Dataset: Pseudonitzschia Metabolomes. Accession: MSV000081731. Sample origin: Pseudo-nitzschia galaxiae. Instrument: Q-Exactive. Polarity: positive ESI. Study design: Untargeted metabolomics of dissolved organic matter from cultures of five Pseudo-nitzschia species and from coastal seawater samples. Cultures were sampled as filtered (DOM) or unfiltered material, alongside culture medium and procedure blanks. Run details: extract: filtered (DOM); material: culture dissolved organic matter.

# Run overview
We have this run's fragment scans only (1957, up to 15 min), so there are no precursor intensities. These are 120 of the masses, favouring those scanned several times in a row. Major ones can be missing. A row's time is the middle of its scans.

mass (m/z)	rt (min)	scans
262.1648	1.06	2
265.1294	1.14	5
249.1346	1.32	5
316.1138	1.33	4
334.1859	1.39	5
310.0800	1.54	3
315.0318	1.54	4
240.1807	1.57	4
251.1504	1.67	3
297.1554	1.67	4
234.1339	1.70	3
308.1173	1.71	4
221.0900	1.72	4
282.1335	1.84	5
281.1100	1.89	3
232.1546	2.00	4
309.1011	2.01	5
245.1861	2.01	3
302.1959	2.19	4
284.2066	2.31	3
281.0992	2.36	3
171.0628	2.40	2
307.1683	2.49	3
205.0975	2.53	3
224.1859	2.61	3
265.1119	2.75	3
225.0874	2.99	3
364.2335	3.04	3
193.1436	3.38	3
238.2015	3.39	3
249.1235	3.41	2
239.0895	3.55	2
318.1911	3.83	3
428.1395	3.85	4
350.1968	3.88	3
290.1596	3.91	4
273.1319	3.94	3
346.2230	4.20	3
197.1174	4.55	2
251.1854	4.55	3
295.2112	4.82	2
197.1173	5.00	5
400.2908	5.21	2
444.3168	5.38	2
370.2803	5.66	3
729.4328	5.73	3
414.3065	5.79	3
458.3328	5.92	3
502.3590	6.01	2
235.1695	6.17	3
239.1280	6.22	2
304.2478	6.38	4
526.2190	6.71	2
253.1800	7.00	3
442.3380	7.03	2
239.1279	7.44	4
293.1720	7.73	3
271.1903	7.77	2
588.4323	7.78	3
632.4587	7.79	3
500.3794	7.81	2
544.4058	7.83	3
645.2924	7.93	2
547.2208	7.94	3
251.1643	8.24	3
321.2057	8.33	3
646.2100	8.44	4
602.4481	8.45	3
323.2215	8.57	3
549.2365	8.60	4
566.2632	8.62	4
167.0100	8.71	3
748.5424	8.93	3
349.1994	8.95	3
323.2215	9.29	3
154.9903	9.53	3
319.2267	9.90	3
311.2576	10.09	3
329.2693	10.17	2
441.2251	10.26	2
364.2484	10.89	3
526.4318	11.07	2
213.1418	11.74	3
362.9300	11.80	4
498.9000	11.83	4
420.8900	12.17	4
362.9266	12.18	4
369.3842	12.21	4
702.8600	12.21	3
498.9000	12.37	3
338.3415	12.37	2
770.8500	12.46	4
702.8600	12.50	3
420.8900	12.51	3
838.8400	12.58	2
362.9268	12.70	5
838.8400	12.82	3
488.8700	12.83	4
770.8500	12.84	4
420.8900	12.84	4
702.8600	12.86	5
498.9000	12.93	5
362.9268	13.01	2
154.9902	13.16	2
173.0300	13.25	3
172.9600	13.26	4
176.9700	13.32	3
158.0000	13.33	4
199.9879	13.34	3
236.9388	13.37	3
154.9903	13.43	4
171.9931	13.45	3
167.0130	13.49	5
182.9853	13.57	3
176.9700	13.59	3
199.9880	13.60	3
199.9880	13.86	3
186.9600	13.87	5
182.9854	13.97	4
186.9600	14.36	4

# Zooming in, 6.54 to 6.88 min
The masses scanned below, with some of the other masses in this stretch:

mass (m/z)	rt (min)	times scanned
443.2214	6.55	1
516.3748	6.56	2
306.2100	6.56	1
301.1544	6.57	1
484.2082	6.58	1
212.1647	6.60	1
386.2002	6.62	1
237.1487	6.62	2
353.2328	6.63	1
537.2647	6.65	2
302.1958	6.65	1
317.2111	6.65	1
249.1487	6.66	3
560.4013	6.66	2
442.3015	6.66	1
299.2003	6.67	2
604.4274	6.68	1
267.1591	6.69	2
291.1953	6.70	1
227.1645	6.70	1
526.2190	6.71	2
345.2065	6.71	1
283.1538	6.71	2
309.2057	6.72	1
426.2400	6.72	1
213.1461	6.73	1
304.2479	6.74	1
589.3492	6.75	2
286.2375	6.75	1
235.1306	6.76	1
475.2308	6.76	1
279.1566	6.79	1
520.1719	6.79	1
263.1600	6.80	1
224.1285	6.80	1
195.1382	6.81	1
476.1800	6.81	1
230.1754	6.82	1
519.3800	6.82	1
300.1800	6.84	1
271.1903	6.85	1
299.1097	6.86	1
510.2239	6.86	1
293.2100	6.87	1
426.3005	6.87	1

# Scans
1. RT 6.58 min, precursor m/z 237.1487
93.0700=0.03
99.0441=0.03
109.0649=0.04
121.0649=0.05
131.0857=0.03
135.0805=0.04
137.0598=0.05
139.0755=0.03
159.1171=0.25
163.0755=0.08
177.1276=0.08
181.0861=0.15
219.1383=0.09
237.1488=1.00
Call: The ion is C14H21O3+. Confidence 1.00.
Peak formulas, by exact mass:
  237.1488: C14H21O3+ precursor
  219.1383: C14H19O2+ (H2O lost)
  181.0861: C10H13O3+ (C4H8 lost)
  177.1276: C12H17O+ (C2H4O2 lost)
  163.0755: C10H11O2+ (C4H10O lost)
  159.1171: C12H15+ (C2H6O3 lost)
  139.0755: C8H11O2+ (C6H10O lost)
  137.0598: C8H9O2+ (C6H12O lost)
  135.0805: C9H11O+ (C5H10O2 lost)
  131.0857: C10H11+ (C4H10O3 lost)
  121.0649: C8H9O+ (C6H12O2 lost)
  109.0649: C7H9O+ (C7H12O2 lost)
  99.0441: C5H7O2+ (C9H14O lost)
  93.0700: C7H9+ (C7H12O3 lost)

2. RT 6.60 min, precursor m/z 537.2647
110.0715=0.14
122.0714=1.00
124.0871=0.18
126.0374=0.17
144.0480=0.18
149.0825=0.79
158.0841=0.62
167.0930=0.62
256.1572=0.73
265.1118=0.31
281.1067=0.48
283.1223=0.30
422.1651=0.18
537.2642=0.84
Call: Low-mass fragments fit 167.0930 C7H11N4O+, 149.0825 C7H9N4+, 124.0871 C6H10N3+, 122.0714 C6H8N3+, 110.0715 C5H8N3+. Tentative formulas, best first: C28H37N6O3S+ 0.13.

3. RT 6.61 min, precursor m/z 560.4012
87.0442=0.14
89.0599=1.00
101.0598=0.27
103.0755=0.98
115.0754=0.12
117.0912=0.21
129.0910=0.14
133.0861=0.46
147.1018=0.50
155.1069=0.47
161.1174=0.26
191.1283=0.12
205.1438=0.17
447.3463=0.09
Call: C26H58NO11+; most likely C26H54O11 as [M+NH4]+. No structure assigned. Confidence 0.95.
Peak formulas, by exact mass:
  205.1438: C10H21O4+
  191.1283: C9H19O4+
  161.1174: C8H17O3+
  155.1069: C9H15O2+
  147.1018: C7H15O3+
  133.0861: C6H13O3+
  129.0910: C7H13O2+
  117.0912: C6H13O2+
  115.0754: C6H11O2+
  103.0755: C5H11O2+
  101.0598: C5H9O2+
  89.0599: C4H9O2+
  87.0442: C4H7O2+

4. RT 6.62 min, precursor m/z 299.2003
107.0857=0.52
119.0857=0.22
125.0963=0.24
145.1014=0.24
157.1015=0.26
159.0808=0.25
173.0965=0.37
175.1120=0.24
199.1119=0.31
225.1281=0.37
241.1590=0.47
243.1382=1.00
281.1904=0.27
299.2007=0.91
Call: Tentative composition C20H27O2+. Confidence 0.79.
Peak formulas, by exact mass:
  299.2007: C20H27O2+ precursor
  281.1904: C20H25O+ (H2O lost)
  243.1382: C16H19O2+ (C4H8 lost)
  241.1590: C17H21O+ (C3H6O lost)
  225.1281: C16H17O+ (C4H10O lost)
  199.1119: C14H15O+ (C6H12O lost)
  175.1120: C12H15O+ (C8H12O lost)
  173.0965: C12H13O+ (C8H14O lost)
  159.0808: C11H11O+ (C9H16O lost)
  157.1015: C12H13+ (C8H14O2 lost)
  145.1014: C11H13+ (C9H14O2 lost)
  125.0963: C8H13O+ (C12H14O lost)
  119.0857: C9H11+ (C11H16O2 lost)
  107.0857: C8H11+ (C12H16O2 lost)

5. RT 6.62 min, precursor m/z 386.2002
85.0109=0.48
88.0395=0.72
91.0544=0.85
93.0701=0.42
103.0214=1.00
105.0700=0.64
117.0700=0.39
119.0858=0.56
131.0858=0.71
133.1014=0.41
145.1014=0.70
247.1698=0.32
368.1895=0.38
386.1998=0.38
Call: Tentative composition C19H32NO5S+. Confidence 0.79.
Peak formulas, by exact mass:
  386.1998: C19H32NO5S+ precursor
  368.1895: C19H30NO4S+ (H2O lost)
  247.1698: C16H23O2+ (C3H9NO3S lost)
  145.1014: C11H13+
  133.1014: C10H13+
  131.0858: C10H11+
  119.0858: C9H11+
  117.0700: C9H9+
  105.0700: C8H9+
  103.0214: C4H7OS+
  93.0701: C7H9+
  91.0544: C7H7+
  88.0395: C3H6NO2+
  85.0109: C4H5S+

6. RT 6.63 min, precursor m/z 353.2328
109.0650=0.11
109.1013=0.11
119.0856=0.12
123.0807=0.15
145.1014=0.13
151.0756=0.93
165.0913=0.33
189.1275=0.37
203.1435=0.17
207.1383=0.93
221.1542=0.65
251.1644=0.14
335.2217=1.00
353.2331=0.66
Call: The ion is C20H33O5+. Confidence 0.99.
Peak formulas, by exact mass:
  353.2331: C20H33O5+ precursor
  335.2217: C20H31O4+ (H2O lost)
  251.1644: C15H23O3+ (C5H10O2 lost)
  221.1542: C14H21O2+ (C6H12O3 lost)
  207.1383: C13H19O2+ (C7H14O3 lost)
  203.1435: C14H19O+ (C6H14O4 lost)
  189.1275: C13H17O+ (C7H16O4 lost)
  165.0913: C10H13O2+ (C10H20O3 lost)
  151.0756: C9H11O2+
  145.1014: C11H13+
  123.0807: C8H11O+
  119.0856: C9H11+
  109.1013: C8H13+
  109.0650: C7H9O+

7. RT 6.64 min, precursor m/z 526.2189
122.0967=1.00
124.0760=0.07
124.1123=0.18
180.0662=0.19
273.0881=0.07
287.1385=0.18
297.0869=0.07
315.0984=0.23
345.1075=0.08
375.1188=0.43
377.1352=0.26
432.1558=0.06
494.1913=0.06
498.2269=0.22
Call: Tentative composition C27H32N3O8+. Confidence 0.61.
Peak formulas, by exact mass:
  494.1913: C26H28N3O7+ (CH4O lost)
  432.1558: C24H22N3O5+
  377.1352: C18H21N2O7+ (C9H11NO lost)
  375.1188: C18H19N2O7+ (C9H13NO lost)
  345.1075: C17H17N2O6+ (C10H15NO2 lost)
  315.0984: C16H15N2O5+
  297.0869: C16H13N2O4+
  287.1385: C16H19N2O3+
  273.0881: C14H13N2O4+
  180.0662: C9H10NO3+
  124.1123: C8H14N+
  124.0760: C7H10NO+
  122.0967: C8H12N+

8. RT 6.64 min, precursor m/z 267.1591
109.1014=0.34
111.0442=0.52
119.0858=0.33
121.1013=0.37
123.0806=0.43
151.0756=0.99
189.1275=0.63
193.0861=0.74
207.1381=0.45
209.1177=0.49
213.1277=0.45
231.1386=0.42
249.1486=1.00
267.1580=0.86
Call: The ion is C15H23O4+. Confidence 1.00.
Peak formulas, by exact mass:
  267.1580: C15H23O4+ precursor
  249.1486: C15H21O3+ (H2O lost)
  231.1386: C15H19O2+ (2 H2O lost)
  213.1277: C15H17O+ (3 H2O lost)
  209.1177: C12H17O3+ (C3H6O lost)
  207.1381: C13H19O2+ (C2H4O2 lost)
  193.0861: C11H13O3+ (C4H10O lost)
  189.1275: C13H17O+ (C2H6O3 lost)
  151.0756: C9H11O2+ (C6H12O2 lost)
  123.0806: C8H11O+ (C7H12O3 lost)
  121.1013: C9H13+ (C6H10O4 lost)
  119.0858: C9H11+ (C6H12O4 lost)
  111.0442: C6H7O2+ (C9H16O2 lost)
  109.1014: C8H13+ (C7H10O4 lost)

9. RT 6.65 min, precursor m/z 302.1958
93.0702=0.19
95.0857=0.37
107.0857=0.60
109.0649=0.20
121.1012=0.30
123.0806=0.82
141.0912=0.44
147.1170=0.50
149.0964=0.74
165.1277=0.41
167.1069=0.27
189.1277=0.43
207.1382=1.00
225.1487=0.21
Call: The ion is C15H28NO5+. Confidence 0.99.
Peak formulas, by exact mass:
  225.1487: C13H21O3+ (C2H7NO2 lost)
  207.1382: C13H19O2+
  189.1277: C13H17O+
  167.1069: C10H15O2+ (C5H13NO3 lost)
  165.1277: C11H17O+ (C4H11NO4 lost)
  149.0964: C10H13O+
  147.1170: C11H15+
  141.0912: C8H13O2+ (C7H15NO3 lost)
  123.0806: C8H11O+ (C7H17NO4 lost)
  121.1012: C9H13+ (C6H15NO5 lost)
  109.0649: C7H9O+ (C8H19NO4 lost)
  107.0857: C8H11+ (C7H17NO5 lost)
  95.0857: C7H11+
  93.0702: C7H9+

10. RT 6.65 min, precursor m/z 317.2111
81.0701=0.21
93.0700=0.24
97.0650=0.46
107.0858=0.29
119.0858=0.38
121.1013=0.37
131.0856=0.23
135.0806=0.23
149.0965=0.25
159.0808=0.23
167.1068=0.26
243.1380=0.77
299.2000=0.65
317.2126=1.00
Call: C20H29O3+; most likely C20H28O3 as [M+H]+. No structure assigned. Confidence 0.70.
Ranked candidates for C20H28O3 [M+H]+:
  hydroxyretinoate, CC(C=CC1=C(C)C(O)CCC1(C)C)=CC=CC(C)=CC(=O)O (39%)
  CC(C=C=C1C(C)(C)CC(O)CC1(C)O)=CC=CC(C)=CC=O (10%)
  CC(C=CC1=C(C)C(=O)C(O)CC1(C)C)=CC=CC(C)=CCO (5%)
  none of these (46%)
Peak formulas, by exact mass:
  317.2126: C20H29O3+ precursor
  299.2000: C20H27O2+ (H2O lost)
  243.1380: C16H19O2+ (C4H10O lost)
  167.1068: C10H15O2+ (C10H14O lost)
  159.0808: C11H11O+ (C9H18O2 lost)
  149.0965: C10H13O+ (C10H16O2 lost)
  135.0806: C9H11O+ (C11H18O2 lost)
  131.0856: C10H11+ (C10H18O3 lost)
  121.1013: C9H13+ (C11H16O3 lost)
  119.0858: C9H11+ (C11H18O3 lost)
  107.0858: C8H11+
  97.0650: C6H9O+
  93.0700: C7H9+
  81.0701: C6H9+

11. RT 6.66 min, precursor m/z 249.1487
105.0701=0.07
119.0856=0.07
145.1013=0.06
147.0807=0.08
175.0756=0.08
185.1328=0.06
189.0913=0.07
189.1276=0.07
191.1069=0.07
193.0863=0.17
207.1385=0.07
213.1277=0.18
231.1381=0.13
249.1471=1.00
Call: Tentative: parthenolide (C15H20O3, [M+H]+), C1CC(C)=CCCC2(C)OC2C2OC(=O)C(=C)C12, or a close isomer. Could also be Damsin (C=C1C(=O)OC2C1CCC(C)C1CCC(=O)C12C).
Peak formulas, by exact mass:
  249.1471: C15H21O3+ precursor
  231.1381: C15H19O2+ (H2O lost)
  213.1277: C15H17O+ (2 H2O lost)
  191.1069: C12H15O2+ (C3H6O lost)
  189.1276: C13H17O+ (C2H4O2 lost)
  189.0913: C12H13O2+ (C3H8O lost)
  185.1328: C14H17+ (CH2O2 + H2O lost)
  175.0756: C11H11O2+ (C4H10O lost)
  147.0807: C10H11O+ (C5H10O2 lost)
  145.1013: C11H13+ (C4H8O3 lost)
  119.0856: C9H11+ (C6H10O3 lost)
  105.0701: C8H9+ (C7H12O3 lost)

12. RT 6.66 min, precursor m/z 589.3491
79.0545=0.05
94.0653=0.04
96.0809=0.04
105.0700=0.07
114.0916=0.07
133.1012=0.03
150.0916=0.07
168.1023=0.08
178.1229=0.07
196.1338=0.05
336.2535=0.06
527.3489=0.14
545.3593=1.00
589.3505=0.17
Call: Tentative composition C32H49N2O8+. Confidence 0.79.
Peak formulas, by exact mass:
  589.3505: C32H49N2O8+ precursor
  545.3593: C31H49N2O6+ (CO2 lost)
  527.3489: C31H47N2O5+ (CH2O3 lost)
  336.2535: C20H34NO3+
  196.1338: C11H18NO2+
  178.1229: C11H16NO+
  168.1023: C9H14NO2+
  150.0916: C9H12NO+
  114.0916: C6H12NO+
  105.0700: C8H9+
  94.0653: C6H8N+
  79.0545: C6H7+

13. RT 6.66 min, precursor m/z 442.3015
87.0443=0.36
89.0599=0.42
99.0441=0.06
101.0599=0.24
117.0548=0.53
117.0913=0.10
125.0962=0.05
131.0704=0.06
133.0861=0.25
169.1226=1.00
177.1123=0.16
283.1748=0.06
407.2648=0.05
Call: C20H44NO9+; most likely C20H40O9 as [M+NH4]+. No structure assigned. Confidence 0.97.
Peak formulas, by exact mass:
  407.2648: C20H39O8+ (H2O + NH3 lost)
  283.1748: C12H27O7+ (C8H17NO2 lost)
  177.1123: C8H17O4+
  169.1226: C10H17O2+
  133.0861: C6H13O3+
  131.0704: C6H11O3+
  125.0962: C8H13O+
  117.0913: C6H13O2+
  117.0548: C5H9O3+
  101.0599: C5H9O2+
  99.0441: C5H7O2+
  89.0599: C4H9O2+
  87.0443: C4H7O2+

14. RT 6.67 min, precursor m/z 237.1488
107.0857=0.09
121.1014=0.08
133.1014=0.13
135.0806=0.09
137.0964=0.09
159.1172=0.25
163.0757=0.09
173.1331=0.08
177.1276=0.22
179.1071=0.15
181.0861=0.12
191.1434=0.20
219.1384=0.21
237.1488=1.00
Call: C14H21O3+; most likely C14H20O3 as [M+H]+. No structure assigned. Confidence 0.87.
Peak formulas, by exact mass:
  237.1488: C14H21O3+ precursor
  219.1384: C14H19O2+ (H2O lost)
  191.1434: C13H19O+ (CH2O2 lost)
  181.0861: C10H13O3+ (C4H8 lost)
  179.1071: C11H15O2+ (C3H6O lost)
  177.1276: C12H17O+ (C2H4O2 lost)
  173.1331: C13H17+ (CH2O2 + H2O lost)
  163.0757: C10H11O2+ (C4H10O lost)
  159.1172: C12H15+ (C2H6O3 lost)
  137.0964: C9H13O+ (C5H8O2 lost)
  135.0806: C9H11O+ (C5H10O2 lost)
  133.1014: C10H13+ (C4H8O3 lost)
  121.1014: C9H13+ (C5H8O3 lost)
  107.0857: C8H11+ (C6H10O3 lost)

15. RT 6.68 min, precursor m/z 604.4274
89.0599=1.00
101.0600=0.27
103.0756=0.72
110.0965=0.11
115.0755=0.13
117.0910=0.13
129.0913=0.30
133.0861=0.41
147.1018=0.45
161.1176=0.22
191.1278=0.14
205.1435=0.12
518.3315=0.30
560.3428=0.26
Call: C28H62NO12+; most likely C28H58O12 as [M+NH4]+. No structure assigned. Confidence 0.91. Likely class: Organooxygen compounds.
Peak formulas, by exact mass:
  205.1435: C10H21O4+
  191.1278: C9H19O4+
  161.1176: C8H17O3+
  147.1018: C7H15O3+
  133.0861: C6H13O3+
  129.0913: C7H13O2+
  117.0910: C6H13O2+
  115.0755: C6H11O2+
  103.0756: C5H11O2+
  101.0600: C5H9O2+
  89.0599: C4H9O2+

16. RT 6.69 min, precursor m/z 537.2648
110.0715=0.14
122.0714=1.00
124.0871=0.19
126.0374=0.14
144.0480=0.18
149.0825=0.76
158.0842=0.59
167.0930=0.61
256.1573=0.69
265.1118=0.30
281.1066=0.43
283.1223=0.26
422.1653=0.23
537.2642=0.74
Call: Low-mass fragments fit 167.0930 C7H11N4O+, 149.0825 C7H9N4+, 124.0871 C6H10N3+, 122.0714 C6H8N3+, 110.0715 C5H8N3+.

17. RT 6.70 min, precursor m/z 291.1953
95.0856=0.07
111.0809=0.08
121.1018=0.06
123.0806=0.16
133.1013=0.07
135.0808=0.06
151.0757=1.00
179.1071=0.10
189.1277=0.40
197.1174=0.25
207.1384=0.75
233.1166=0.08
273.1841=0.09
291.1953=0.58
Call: The ion is C18H27O3+. Confidence 0.99.
Peak formulas, by exact mass:
  291.1953: C18H27O3+ precursor
  273.1841: C18H25O2+ (H2O lost)
  233.1166: C14H17O3+ (C4H10 lost)
  207.1384: C13H19O2+ (C5H8O lost)
  197.1174: C11H17O3+ (C7H10 lost)
  189.1277: C13H17O+ (C5H10O2 lost)
  179.1071: C11H15O2+ (C7H12O lost)
  151.0757: C9H11O2+ (C9H16O lost)
  135.0808: C9H11O+ (C9H16O2 lost)
  133.1013: C10H13+ (C8H14O3 lost)
  123.0806: C8H11O+ (C10H16O2 lost)
  121.1018: C9H13+ (C9H14O3 lost)
  111.0809: C7H11O+ (C11H16O2 lost)
  95.0856: C7H11+ (C11H16O3 lost)

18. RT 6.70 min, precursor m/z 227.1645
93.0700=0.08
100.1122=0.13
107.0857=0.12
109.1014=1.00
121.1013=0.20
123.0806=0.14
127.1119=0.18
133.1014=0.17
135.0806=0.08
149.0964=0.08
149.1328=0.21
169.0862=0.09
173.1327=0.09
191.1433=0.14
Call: C13H23O3+; most likely C13H22O3 as [M+H]+. No structure assigned. Confidence 0.90.
Peak formulas, by exact mass:
  191.1433: C13H19O+ (2 H2O lost)
  173.1327: C13H17+ (3 H2O lost)
  169.0862: C9H13O3+ (C4H10 lost)
  149.1328: C11H17+ (C2H6O3 lost)
  149.0964: C10H13O+
  133.1014: C10H13+
  127.1119: C8H15O+ (C5H8O2 lost)
  123.0806: C8H11O+ (C5H12O2 lost)
  121.1013: C9H13+ (C4H10O3 lost)
  109.1014: C8H13+ (C5H10O3 lost)
  107.0857: C8H11+ (C5H12O3 lost)
  93.0700: C7H9+ (C6H14O3 lost)

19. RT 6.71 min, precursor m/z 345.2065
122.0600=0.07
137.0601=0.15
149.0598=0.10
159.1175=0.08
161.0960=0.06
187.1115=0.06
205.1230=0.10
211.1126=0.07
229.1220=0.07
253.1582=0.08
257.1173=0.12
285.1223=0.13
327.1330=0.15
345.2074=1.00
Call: C21H29O4+; most likely C21H28O4 as [M+H]+. No structure assigned. Confidence 0.71.
Peak formulas, by exact mass:
  345.2074: C21H29O4+ precursor
  257.1173: C16H17O3+ (C5H12O lost)
  253.1582: C18H21O+ (C3H8O3 lost)
  229.1220: C15H17O2+ (C6H12O2 lost)
  211.1126: C15H15O+ (C6H14O3 lost)
  205.1230: C13H17O2+ (C8H12O2 lost)
  187.1115: C13H15O+ (C8H14O3 lost)
  161.0960: C11H13O+ (C10H16O3 lost)
  159.1175: C12H15+ (C9H14O4 lost)
  149.0598: C9H9O2+ (C12H20O2 lost)
  137.0601: C8H9O2+

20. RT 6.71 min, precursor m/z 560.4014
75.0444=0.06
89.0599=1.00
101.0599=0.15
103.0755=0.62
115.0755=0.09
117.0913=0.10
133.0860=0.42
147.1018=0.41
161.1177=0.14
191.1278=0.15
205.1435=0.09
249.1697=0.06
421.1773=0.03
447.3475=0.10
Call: C26H58NO11+; most likely C26H54O11 as [M+NH4]+. No structure assigned. Confidence 0.96.
Peak formulas, by exact mass:
  249.1697: C12H25O5+
  205.1435: C10H21O4+
  191.1278: C9H19O4+
  161.1177: C8H17O3+
  147.1018: C7H15O3+
  133.0860: C6H13O3+
  117.0913: C6H13O2+
  115.0755: C6H11O2+
  103.0755: C5H11O2+
  101.0599: C5H9O2+
  89.0599: C4H9O2+
  75.0444: C3H7O2+

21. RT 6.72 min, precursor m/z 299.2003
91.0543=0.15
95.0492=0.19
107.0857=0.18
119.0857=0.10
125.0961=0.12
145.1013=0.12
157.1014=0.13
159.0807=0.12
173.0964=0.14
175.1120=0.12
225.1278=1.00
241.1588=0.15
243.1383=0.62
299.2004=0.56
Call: Elutes with scan 10, and the two masses fit one molecule, C20H28O3, as [M+H]+ there and [M+H-H2O]+ here. So this ion is probably C20H27O2+.
Peak formulas, by exact mass:
  299.2004: C20H27O2+ precursor
  243.1383: C16H19O2+ (C4H8 lost)
  241.1588: C17H21O+ (C3H6O lost)
  225.1278: C16H17O+ (C4H10O lost)
  175.1120: C12H15O+ (C8H12O lost)
  173.0964: C12H13O+ (C8H14O lost)
  159.0807: C11H11O+ (C9H16O lost)
  157.1014: C12H13+ (C8H14O2 lost)
  145.1013: C11H13+ (C9H14O2 lost)
  125.0961: C8H13O+ (C12H14O lost)
  119.0857: C9H11+ (C11H16O2 lost)
  107.0857: C8H11+ (C12H16O2 lost)
  95.0492: C6H7O+
  91.0543: C7H7+

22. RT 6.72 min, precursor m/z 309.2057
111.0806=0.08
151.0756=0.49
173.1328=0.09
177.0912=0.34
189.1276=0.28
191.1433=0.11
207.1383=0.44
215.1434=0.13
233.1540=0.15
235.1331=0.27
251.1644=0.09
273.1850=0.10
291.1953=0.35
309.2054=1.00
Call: Tentative composition C18H29O4+. Another ion of the same compound would help confirm this. Confidence 0.87.
Peak formulas, by exact mass:
  309.2054: C18H29O4+ precursor
  291.1953: C18H27O3+ (H2O lost)
  273.1850: C18H25O2+ (2 H2O lost)
  251.1644: C15H23O3+ (C3H6O lost)
  235.1331: C14H19O3+ (C4H10O lost)
  233.1540: C15H21O2+ (C3H8O2 lost)
  215.1434: C15H19O+
  207.1383: C13H19O2+ (C5H10O2 lost)
  191.1433: C13H19O+ (C5H10O3 lost)
  189.1276: C13H17O+ (C5H12O3 lost)
  177.0912: C11H13O2+ (C7H16O2 lost)
  173.1328: C13H17+ (C5H12O4 lost)
  151.0756: C9H11O2+ (C9H18O2 lost)
  111.0806: C7H11O+ (C11H18O3 lost)

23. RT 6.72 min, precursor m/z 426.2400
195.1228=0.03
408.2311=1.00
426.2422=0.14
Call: Ion C22H37NO5P+; neutral C22H36NO5P, RDBE 6; structure open.
Peak formulas, by exact mass:
  426.2422: C22H37NO5P+ precursor
  408.2311: C22H35NO4P+ (H2O lost)

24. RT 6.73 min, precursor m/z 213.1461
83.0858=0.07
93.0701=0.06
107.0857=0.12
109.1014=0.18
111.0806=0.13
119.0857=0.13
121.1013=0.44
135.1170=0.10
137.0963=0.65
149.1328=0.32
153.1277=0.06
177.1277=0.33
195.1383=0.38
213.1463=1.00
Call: Tentative composition C10H22NaO3+. Another ion of the same compound would help confirm this.

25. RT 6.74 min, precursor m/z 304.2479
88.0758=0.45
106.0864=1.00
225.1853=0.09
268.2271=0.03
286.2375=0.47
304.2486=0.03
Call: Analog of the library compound (O=C(CCCCCCCCCO)N(CCO)CCO); mass difference +28.0313, +C2H4. So [M+H]+ of C16H33NO4. Treat the relationship as a lead only.
Peak formulas, by exact mass:
  304.2486: C16H34NO4+ precursor
  286.2375: C16H32NO3+ (H2O lost)
  268.2271: C16H30NO2+ (2 H2O lost)
  106.0864: C4H12NO2+ (C12H22O2 lost)
  88.0758: C4H10NO+

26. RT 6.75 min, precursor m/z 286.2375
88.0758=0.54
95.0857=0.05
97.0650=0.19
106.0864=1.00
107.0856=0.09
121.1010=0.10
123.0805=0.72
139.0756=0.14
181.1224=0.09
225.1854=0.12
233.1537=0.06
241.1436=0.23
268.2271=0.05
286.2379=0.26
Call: Elutes with scan 25, and together they fit one molecule, C16H33NO4, as [M+H]+ there and [M+H-H2O]+ here. The ion is then C16H32NO3+.
Peak formulas, by exact mass:
  286.2379: C16H32NO3+ precursor
  268.2271: C16H30NO2+ (H2O lost)
  225.1854: C14H25O2+ (C2H7NO lost)
  139.0756: C8H11O2+
  123.0805: C8H11O+
  121.1010: C9H13+
  107.0856: C8H11+
  106.0864: C4H12NO2+ (C12H20O lost)
  97.0650: C6H9O+ (C10H23NO2 lost)
  95.0857: C7H11+ (C9H21NO3 lost)
  88.0758: C4H10NO+ (C12H22O2 lost)

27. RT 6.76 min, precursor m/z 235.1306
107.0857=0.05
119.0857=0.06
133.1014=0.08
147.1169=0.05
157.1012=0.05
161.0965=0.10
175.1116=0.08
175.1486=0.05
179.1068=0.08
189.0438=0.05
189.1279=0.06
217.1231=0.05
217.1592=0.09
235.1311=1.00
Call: C12H20NaO3+; most likely C12H20O3 as [M+Na]+. No structure assigned. This scan alone may not settle the call. Confidence 0.81.
Peak formulas, by exact mass:
  235.1311: C12H20NaO3+ precursor
  179.1068: C11H15O2+
  175.1116: C12H15O+
  161.0965: C11H13O+
  157.1012: C12H13+
  147.1169: C11H15+
  133.1014: C10H13+
  119.0857: C9H11+
  107.0857: C8H11+ (C4H9NaO3 lost)

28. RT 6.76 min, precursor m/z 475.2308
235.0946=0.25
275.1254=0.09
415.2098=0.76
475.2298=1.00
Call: C24H36NaO8+; most likely C24H36O8 as [M+Na]+. No structure assigned. Confidence 0.98.
Ranked candidates for C24H36O8 [M+Na]+:
  Botcinin J, CCCCCCC(=O)C=CC(=O)OC1C(C)OC2(C)C(OC(C)=O)C(C)C(=O)OC2C1C (6%)
  Forskolin J, C=CC1(C)CC(=O)C2(O)C(C)(O1)C(OC(C)=O)C(OC(C)=O)C1C(C)(C)CCC(O)C12C (4%)
  none of these (90%)
Peak formulas, by exact mass:
  475.2298: C24H36NaO8+ precursor
  415.2098: C22H32NaO6+ (C2H4O2 lost)
  275.1254: C14H20NaO4+
  235.0946: C11H16NaO4+

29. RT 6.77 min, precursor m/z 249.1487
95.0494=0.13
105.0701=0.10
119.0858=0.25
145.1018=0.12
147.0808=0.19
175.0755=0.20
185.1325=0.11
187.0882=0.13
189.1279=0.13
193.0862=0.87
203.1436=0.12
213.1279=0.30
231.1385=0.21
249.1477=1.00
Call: The ion is C15H21O3+. Confidence 1.00.
Peak formulas, by exact mass:
  249.1477: C15H21O3+ precursor
  231.1385: C15H19O2+ (H2O lost)
  213.1279: C15H17O+ (2 H2O lost)
  203.1436: C14H19O+ (CH2O2 lost)
  193.0862: C11H13O3+ (C4H8 lost)
  189.1279: C13H17O+ (C2H4O2 lost)
  185.1325: C14H17+ (CH2O2 + H2O lost)
  175.0755: C11H11O2+ (C4H10O lost)
  147.0808: C10H11O+ (C5H10O2 lost)
  145.1018: C11H13+ (C4H8O3 lost)
  119.0858: C9H11+ (C6H10O3 lost)
  105.0701: C8H9+ (C7H12O3 lost)
  95.0494: C6H7O+ (C9H14O2 lost)

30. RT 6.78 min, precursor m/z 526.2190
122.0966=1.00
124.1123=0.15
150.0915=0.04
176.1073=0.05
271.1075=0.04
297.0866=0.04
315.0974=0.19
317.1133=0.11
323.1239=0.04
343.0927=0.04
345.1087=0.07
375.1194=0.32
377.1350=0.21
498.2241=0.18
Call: Tentative composition C27H32N3O8+. Confidence 0.61.
Peak formulas, by exact mass:
  498.2241: C26H32N3O7+ (CO lost)
  377.1350: C18H21N2O7+ (C9H11NO lost)
  375.1194: C18H19N2O7+ (C9H13NO lost)
  345.1087: C17H17N2O6+ (C10H15NO2 lost)
  343.0927: C17H15N2O6+ (C10H17NO2 lost)
  323.1239: C15H19N2O6+
  317.1133: C16H17N2O5+
  315.0974: C16H15N2O5+
  271.1075: C15H15N2O3+
  176.1073: C11H14NO+
  124.1123: C8H14N+
  122.0966: C8H12N+

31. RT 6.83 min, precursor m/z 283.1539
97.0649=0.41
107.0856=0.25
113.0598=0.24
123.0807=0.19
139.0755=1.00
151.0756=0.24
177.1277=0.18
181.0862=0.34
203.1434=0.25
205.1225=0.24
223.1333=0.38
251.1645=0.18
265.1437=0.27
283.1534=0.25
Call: The ion is C15H23O5+. Confidence 1.00.
Peak formulas, by exact mass:
  283.1534: C15H23O5+ precursor
  265.1437: C15H21O4+ (H2O lost)
  223.1333: C13H19O3+ (C2H4O2 lost)
  205.1225: C13H17O2+ (C2H6O3 lost)
  203.1434: C14H19O+ (CH4O4 lost)
  181.0862: C10H13O3+ (C5H10O2 lost)
  177.1277: C12H17O+ (C3H6O4 lost)
  151.0756: C9H11O2+ (C6H12O3 lost)
  139.0755: C8H11O2+ (C7H12O3 lost)
  123.0807: C8H11O+ (C7H12O4 lost)
  113.0598: C6H9O2+ (C9H14O3 lost)
  107.0856: C8H11+ (C7H12O5 lost)
  97.0649: C6H9O+ (C9H14O4 lost)

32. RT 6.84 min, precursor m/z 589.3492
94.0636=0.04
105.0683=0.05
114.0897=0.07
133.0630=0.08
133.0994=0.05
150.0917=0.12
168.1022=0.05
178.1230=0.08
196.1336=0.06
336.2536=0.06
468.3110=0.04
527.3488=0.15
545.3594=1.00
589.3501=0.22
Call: Tentative composition C32H49N2O8+. Confidence 0.79.
Peak formulas, by exact mass:
  589.3501: C32H49N2O8+ precursor
  545.3594: C31H49N2O6+ (CO2 lost)
  527.3488: C31H47N2O5+ (CH2O3 lost)
  336.2536: C20H34NO3+
  196.1336: C11H18NO2+
  178.1230: C11H16NO+
  168.1022: C9H14NO2+
  150.0917: C9H12NO+

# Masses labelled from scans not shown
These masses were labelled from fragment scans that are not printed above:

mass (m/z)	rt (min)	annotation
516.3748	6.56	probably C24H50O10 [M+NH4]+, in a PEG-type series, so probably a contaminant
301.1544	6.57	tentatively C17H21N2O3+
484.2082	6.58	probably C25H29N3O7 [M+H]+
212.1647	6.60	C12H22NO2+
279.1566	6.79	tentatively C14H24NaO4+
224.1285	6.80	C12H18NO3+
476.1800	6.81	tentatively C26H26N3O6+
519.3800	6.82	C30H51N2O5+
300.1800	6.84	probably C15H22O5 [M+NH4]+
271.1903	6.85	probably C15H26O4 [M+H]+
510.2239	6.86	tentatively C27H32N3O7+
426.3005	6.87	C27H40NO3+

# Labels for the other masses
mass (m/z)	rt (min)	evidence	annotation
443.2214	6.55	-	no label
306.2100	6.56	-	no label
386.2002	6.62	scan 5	tentatively C19H32NO5S+
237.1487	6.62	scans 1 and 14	probably C14H20O3 [M+H]+
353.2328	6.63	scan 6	C20H33O5+
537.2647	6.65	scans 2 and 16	no label
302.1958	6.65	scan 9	C15H28NO5+
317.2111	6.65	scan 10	probably C20H28O3 [M+H]+
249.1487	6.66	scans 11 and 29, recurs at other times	tentatively parthenolide or an isomer, C15H20O3 [M+H]+ (perhaps background, or a peak's tail)
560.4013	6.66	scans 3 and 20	probably C26H54O11 [M+NH4]+, in a PEG-type series, so probably a contaminant
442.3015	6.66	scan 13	probably C20H40O9 [M+NH4]+
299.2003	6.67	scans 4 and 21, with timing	probably [M+H-H2O]+ of the molecule that gives 317.2111 (C20H28O3)
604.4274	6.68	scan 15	probably C28H58O12 [M+NH4]+, in a PEG-type series, so probably a contaminant
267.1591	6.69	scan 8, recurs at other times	C15H23O4+ (perhaps background, or a peak's tail)
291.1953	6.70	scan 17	C18H27O3+
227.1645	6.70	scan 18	probably C13H22O3 [M+H]+
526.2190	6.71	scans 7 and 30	tentatively C27H32N3O8+
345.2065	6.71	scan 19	probably C21H28O4 [M+H]+
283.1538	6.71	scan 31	C15H23O5+
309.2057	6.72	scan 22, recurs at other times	tentatively C18H29O4+ (perhaps background, or a peak's tail)
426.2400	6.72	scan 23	C22H37NO5P+
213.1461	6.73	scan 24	tentatively C10H22NaO3+
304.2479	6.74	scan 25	probably C16H33NO4 [M+H]+
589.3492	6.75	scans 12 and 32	tentatively C32H49N2O8+
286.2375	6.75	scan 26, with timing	probably [M+H-H2O]+ of the molecule that gives 304.2479 (C16H33NO4)
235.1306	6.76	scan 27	probably C12H20O3 [M+Na]+
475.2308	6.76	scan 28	probably C24H36O8 [M+Na]+
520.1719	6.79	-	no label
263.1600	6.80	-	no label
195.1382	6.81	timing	probably [M+H-H2O]+ of the molecule that gives 235.1306 (C12H20O3)
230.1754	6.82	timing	probably [M+NH4]+ of the molecule that gives 235.1306 (C12H20O3)
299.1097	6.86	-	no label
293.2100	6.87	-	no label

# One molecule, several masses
- At 6.65 min, 2 masses probably come from one molecule, C20H28O3: 317.2111 [M+H]+ and 299.2003 [M+H-H2O]+.
- At 6.74 min, 2 masses probably come from one molecule, C16H33NO4: 304.2479 [M+H]+ and 286.2375 [M+H-H2O]+.
- At 6.76 min, 3 masses probably come from one molecule, C12H20O3: 235.1306 [M+Na]+, 230.1754 [M+NH4]+ and 195.1382 [M+H-H2O]+.